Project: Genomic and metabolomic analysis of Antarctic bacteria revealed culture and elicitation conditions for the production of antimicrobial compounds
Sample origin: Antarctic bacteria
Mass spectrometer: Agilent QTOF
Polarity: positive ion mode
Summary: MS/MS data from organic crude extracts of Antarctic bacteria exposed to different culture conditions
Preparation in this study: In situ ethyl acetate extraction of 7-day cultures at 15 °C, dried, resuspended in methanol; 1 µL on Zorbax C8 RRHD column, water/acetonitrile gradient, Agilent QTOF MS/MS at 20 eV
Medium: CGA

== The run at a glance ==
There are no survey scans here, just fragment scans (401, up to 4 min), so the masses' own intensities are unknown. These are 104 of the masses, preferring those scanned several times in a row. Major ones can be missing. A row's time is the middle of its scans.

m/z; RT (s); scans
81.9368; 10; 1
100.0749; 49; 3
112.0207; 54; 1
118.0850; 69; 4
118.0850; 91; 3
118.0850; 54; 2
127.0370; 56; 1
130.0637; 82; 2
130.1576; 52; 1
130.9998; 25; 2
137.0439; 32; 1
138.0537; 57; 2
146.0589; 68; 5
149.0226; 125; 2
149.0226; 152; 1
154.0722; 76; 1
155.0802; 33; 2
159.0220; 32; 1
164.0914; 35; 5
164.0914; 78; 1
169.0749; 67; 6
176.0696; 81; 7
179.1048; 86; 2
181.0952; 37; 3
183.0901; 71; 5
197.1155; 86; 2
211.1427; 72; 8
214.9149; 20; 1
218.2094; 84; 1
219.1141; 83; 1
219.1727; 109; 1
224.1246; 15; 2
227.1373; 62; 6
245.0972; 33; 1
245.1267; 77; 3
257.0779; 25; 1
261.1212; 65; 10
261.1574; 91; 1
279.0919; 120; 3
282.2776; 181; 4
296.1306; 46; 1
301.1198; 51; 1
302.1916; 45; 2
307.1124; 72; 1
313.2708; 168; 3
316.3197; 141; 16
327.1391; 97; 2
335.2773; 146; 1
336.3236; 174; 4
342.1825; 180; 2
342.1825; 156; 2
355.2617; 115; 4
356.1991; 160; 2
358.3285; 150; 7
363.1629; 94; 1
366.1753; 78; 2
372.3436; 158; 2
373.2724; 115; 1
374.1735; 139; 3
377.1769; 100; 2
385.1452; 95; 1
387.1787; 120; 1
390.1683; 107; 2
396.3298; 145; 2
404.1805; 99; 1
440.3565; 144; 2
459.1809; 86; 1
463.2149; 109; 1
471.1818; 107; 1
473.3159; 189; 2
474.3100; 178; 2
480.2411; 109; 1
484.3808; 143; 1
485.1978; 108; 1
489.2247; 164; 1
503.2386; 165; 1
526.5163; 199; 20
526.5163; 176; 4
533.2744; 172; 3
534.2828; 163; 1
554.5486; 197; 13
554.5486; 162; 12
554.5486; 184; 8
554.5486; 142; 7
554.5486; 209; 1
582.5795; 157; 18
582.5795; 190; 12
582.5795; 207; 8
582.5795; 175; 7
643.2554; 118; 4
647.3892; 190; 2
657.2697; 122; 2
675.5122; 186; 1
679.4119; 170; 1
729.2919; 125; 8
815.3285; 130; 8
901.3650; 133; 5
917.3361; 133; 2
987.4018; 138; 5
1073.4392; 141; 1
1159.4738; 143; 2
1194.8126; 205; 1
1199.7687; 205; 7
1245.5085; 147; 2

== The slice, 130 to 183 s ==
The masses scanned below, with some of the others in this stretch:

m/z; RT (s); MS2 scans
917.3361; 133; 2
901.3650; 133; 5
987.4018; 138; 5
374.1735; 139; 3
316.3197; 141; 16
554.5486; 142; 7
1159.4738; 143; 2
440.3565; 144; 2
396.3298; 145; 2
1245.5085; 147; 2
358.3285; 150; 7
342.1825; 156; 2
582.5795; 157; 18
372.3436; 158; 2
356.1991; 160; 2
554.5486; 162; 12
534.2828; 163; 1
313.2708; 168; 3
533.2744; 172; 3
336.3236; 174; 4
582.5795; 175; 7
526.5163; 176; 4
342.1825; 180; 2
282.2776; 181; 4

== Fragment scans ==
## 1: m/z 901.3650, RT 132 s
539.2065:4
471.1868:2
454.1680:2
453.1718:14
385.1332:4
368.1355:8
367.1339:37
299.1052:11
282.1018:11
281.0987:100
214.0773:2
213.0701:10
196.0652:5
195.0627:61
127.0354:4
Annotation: Likely CC(O)CC(=O)OC(C)CC(=O)OC(C)CC(=O)OC(C)CC(=O)OC(C)CC(=O)OC(C)CC(=O)OC(C)CC(=O)OC(C)CC(=O)OC(C)CC(=O)OC(C)CC(=O)O (C40H62O21, [M+Na]+).
Peak formulas, by exact mass: 213.0701 C17H9+
Candidates for C40H62O21 [M+Na]+, with the chance of each: CC(O)CC(=O)OC(C)CC(=O)OC(C)CC(=O)OC(C)CC(=O)OC(C)CC(=O)OC(C)CC(=O)OC(C)CC(=O)OC(C)CC(=O)OC(C)CC(=O)OC(C)CC(=O)O, p=0.75; none of these, p=0.25

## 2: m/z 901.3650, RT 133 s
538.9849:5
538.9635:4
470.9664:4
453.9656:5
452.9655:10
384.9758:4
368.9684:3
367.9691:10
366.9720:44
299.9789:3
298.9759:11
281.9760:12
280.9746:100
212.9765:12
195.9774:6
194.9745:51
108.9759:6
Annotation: Likely CC(O)CC(=O)OC(C)CC(=O)OC(C)CC(=O)OC(C)CC(=O)OC(C)CC(=O)OC(C)CC(=O)OC(C)CC(=O)OC(C)CC(=O)OC(C)CC(=O)OC(C)CC(=O)O (C40H62O21, [M+Na]+). Class: Carboxylic acids and derivatives. A better scan would help confirm this.
Candidates for C40H62O21 [M+Na]+, with the chance of each: CC(O)CC(=O)OC(C)CC(=O)OC(C)CC(=O)OC(C)CC(=O)OC(C)CC(=O)OC(C)CC(=O)OC(C)CC(=O)OC(C)CC(=O)OC(C)CC(=O)OC(C)CC(=O)O, p=0.72; none of these, p=0.28

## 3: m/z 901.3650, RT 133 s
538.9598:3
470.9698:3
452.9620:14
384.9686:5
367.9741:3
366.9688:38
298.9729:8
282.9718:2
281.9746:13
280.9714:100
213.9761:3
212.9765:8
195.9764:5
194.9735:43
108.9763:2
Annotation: Likely CC(O)CC(=O)OC(C)CC(=O)OC(C)CC(=O)OC(C)CC(=O)OC(C)CC(=O)OC(C)CC(=O)OC(C)CC(=O)OC(C)CC(=O)OC(C)CC(=O)OC(C)CC(=O)O (C40H62O21, [M+Na]+). Class: Carboxylic acids and derivatives. A better scan would help confirm this.
Candidates for C40H62O21 [M+Na]+, with the chance of each: CC(O)CC(=O)OC(C)CC(=O)OC(C)CC(=O)OC(C)CC(=O)OC(C)CC(=O)OC(C)CC(=O)OC(C)CC(=O)OC(C)CC(=O)OC(C)CC(=O)OC(C)CC(=O)O, p=0.72; none of these, p=0.28

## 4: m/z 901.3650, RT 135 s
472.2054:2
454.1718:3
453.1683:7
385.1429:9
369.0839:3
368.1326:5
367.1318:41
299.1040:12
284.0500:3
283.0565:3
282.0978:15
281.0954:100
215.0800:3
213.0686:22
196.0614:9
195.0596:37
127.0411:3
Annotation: Likely CC(O)CC(=O)OC(C)CC(=O)OC(C)CC(=O)OC(C)CC(=O)OC(C)CC(=O)OC(C)CC(=O)OC(C)CC(=O)OC(C)CC(=O)OC(C)CC(=O)OC(C)CC(=O)O (C40H62O21, [M+Na]+).
Candidates for C40H62O21 [M+Na]+, with the chance of each: CC(O)CC(=O)OC(C)CC(=O)OC(C)CC(=O)OC(C)CC(=O)OC(C)CC(=O)OC(C)CC(=O)OC(C)CC(=O)OC(C)CC(=O)OC(C)CC(=O)OC(C)CC(=O)O, p=0.74; none of these, p=0.26

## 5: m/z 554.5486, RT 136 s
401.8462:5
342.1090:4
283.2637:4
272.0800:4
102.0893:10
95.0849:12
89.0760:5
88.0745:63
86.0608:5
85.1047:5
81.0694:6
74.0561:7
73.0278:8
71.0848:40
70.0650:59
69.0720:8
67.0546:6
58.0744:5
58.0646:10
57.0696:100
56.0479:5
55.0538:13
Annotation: Ion formula probably C35H72NO3+.
Peak formulas, by exact mass: 55.0538 C4H7+; 57.0696 C4H9+; 67.0546 C5H7+; 71.0848 C5H11+; 73.0278 C3H5O2+; 81.0694 C6H9+; 95.0849 C7H11+; 283.2637 C18H35O2+

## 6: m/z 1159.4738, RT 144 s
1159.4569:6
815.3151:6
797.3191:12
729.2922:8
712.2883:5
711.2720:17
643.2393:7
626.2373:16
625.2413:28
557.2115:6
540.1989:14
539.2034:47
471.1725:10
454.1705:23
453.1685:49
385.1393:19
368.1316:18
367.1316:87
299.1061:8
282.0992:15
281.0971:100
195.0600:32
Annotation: C52H80NaO27+; most likely C52H80O27 as [M+Na]+. No structure assigned.
Candidates for C52H80O27 [M+Na]+, with the chance of each: CC(O)CC(=O)OC(C)CC(=O)OC(C)CC(=O)OC(C)CC(=O)OC(C)CC(=O)OC(C)CC(=O)OC(C)CC(=O)OC(C)CC(=O)OC(C)CC(=O)OC(C)CC(=O)OC(C)CC(=O)OC(C)CC(=O)OC(C)CC(=O)O (in silico), p=0.18; none of these, p=0.82

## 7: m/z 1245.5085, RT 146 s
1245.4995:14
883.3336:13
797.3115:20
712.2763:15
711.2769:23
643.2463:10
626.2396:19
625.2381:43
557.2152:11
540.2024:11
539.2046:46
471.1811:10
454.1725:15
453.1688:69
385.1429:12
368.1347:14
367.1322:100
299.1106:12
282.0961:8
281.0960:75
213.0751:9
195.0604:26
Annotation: C56H86NaO29+; most likely C56H86O29 as [M+Na]+. No structure assigned.
Peak formulas, by exact mass: 195.0604 C8H12NaO4+; 213.0751 C10H13O5+; 1245.4995 C56H86NaO29+ precursor
Candidates for C56H86O29 [M+Na]+, with the chance of each: CC(O)CC(=O)OC(C)CC(=O)OC(C)CC(=O)OC(C)CC(=O)OC(C)CC(=O)OC(C)CC(=O)OC(C)CC(=O)OC(C)CC(=O)OC(C)CC(=O)OC(C)CC(=O)OC(C)CC(=O)OC(C)CC(=O)OC(C)CC(=O)OC(C)CC(=O)O (in silico), p=0.22; none of these, p=0.78

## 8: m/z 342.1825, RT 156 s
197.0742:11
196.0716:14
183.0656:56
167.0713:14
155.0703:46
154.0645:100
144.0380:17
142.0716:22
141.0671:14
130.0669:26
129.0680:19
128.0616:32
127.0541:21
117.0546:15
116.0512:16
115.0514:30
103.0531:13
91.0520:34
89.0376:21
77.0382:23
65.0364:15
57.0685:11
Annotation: Low-mass fragments fit 127.0541 C10H7+, 57.0685 C4H9+.

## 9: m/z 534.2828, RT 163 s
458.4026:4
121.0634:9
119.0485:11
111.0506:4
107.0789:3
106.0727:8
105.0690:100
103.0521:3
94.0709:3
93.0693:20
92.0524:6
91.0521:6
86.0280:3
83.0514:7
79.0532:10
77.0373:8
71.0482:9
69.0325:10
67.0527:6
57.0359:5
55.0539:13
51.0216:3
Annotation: Ion formula probably C35H37N2O3+. The selected precursor is its M+1 isotope peak.

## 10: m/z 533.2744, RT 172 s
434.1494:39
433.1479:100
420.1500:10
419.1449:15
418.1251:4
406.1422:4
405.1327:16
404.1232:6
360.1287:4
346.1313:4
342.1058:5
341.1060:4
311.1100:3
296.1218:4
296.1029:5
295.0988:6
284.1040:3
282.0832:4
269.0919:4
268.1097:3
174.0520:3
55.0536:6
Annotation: Tentatively 2-Anilino-3-methyl-6-(dibutylamino)fluoran, CCCCN(CCCC)c1ccc2c(c1)Oc1cc(C)c(Nc3ccccc3)cc1C21OC(=O)c2ccccc21 (C35H36N2O3, [M+H]+). Much of the strong signal is not assigned to this ion.

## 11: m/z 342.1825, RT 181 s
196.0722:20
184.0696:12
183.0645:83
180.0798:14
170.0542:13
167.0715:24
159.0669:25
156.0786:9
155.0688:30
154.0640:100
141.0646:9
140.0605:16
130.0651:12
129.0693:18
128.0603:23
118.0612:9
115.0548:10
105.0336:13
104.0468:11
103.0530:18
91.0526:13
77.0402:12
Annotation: Low-mass fragments fit 130.0651 C9H8N+. Ranked ion formulas (unconfirmed): C16H28N3O3S+ 0.16.

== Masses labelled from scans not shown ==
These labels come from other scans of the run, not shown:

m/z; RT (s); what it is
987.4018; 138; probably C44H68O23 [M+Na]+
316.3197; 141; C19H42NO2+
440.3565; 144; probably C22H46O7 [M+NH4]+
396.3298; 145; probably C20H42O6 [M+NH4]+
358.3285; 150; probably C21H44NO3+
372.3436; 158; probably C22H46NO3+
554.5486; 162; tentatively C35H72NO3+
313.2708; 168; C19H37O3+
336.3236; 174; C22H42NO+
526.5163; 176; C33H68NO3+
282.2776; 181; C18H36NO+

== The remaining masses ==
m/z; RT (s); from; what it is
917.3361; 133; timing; probably [M+K]+ of the molecule that gives 901.3650 (C40H62O21)
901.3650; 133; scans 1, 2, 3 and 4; likely CC(O)CC(=O)OC(C)CC(=O)OC(C)CC(=O)OC(C)CC(=O)OC(C)CC(=O)OC(C)CC(=O)OC(C)CC(=O)OC(C)CC(=O)OC(C)CC(=O)OC(C)CC(=O)O, C40H62O21 [M+Na]+
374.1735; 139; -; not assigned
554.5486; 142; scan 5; tentatively C35H72NO3+
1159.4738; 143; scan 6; probably C52H80O27 [M+Na]+
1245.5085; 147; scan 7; probably C56H86O29 [M+Na]+
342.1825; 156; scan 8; not assigned
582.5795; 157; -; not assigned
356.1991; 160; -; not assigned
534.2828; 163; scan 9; perhaps an isotope peak of C35H37N2O3+
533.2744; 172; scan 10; tentatively 2-Anilino-3-methyl-6-(dibutylamino)fluoran, C35H36N2O3 [M+H]+ (the spectrum may be mixed), usually a lab contaminant
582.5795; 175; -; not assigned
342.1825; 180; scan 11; not assigned

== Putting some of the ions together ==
- At 133 s, 2 masses probably come from one molecule, likely CC(O)CC(=O)OC(C)CC(=O)OC(C)CC(=O)OC(C)CC(=O)OC(C)CC(=O)OC(C)CC(=O)OC(C)CC(=O)OC(C)CC(=O)OC(C)CC(=O)OC(C)CC(=O)O (C40H62O21): 901.3650 [M+Na]+ and 917.3361 [M+K]+.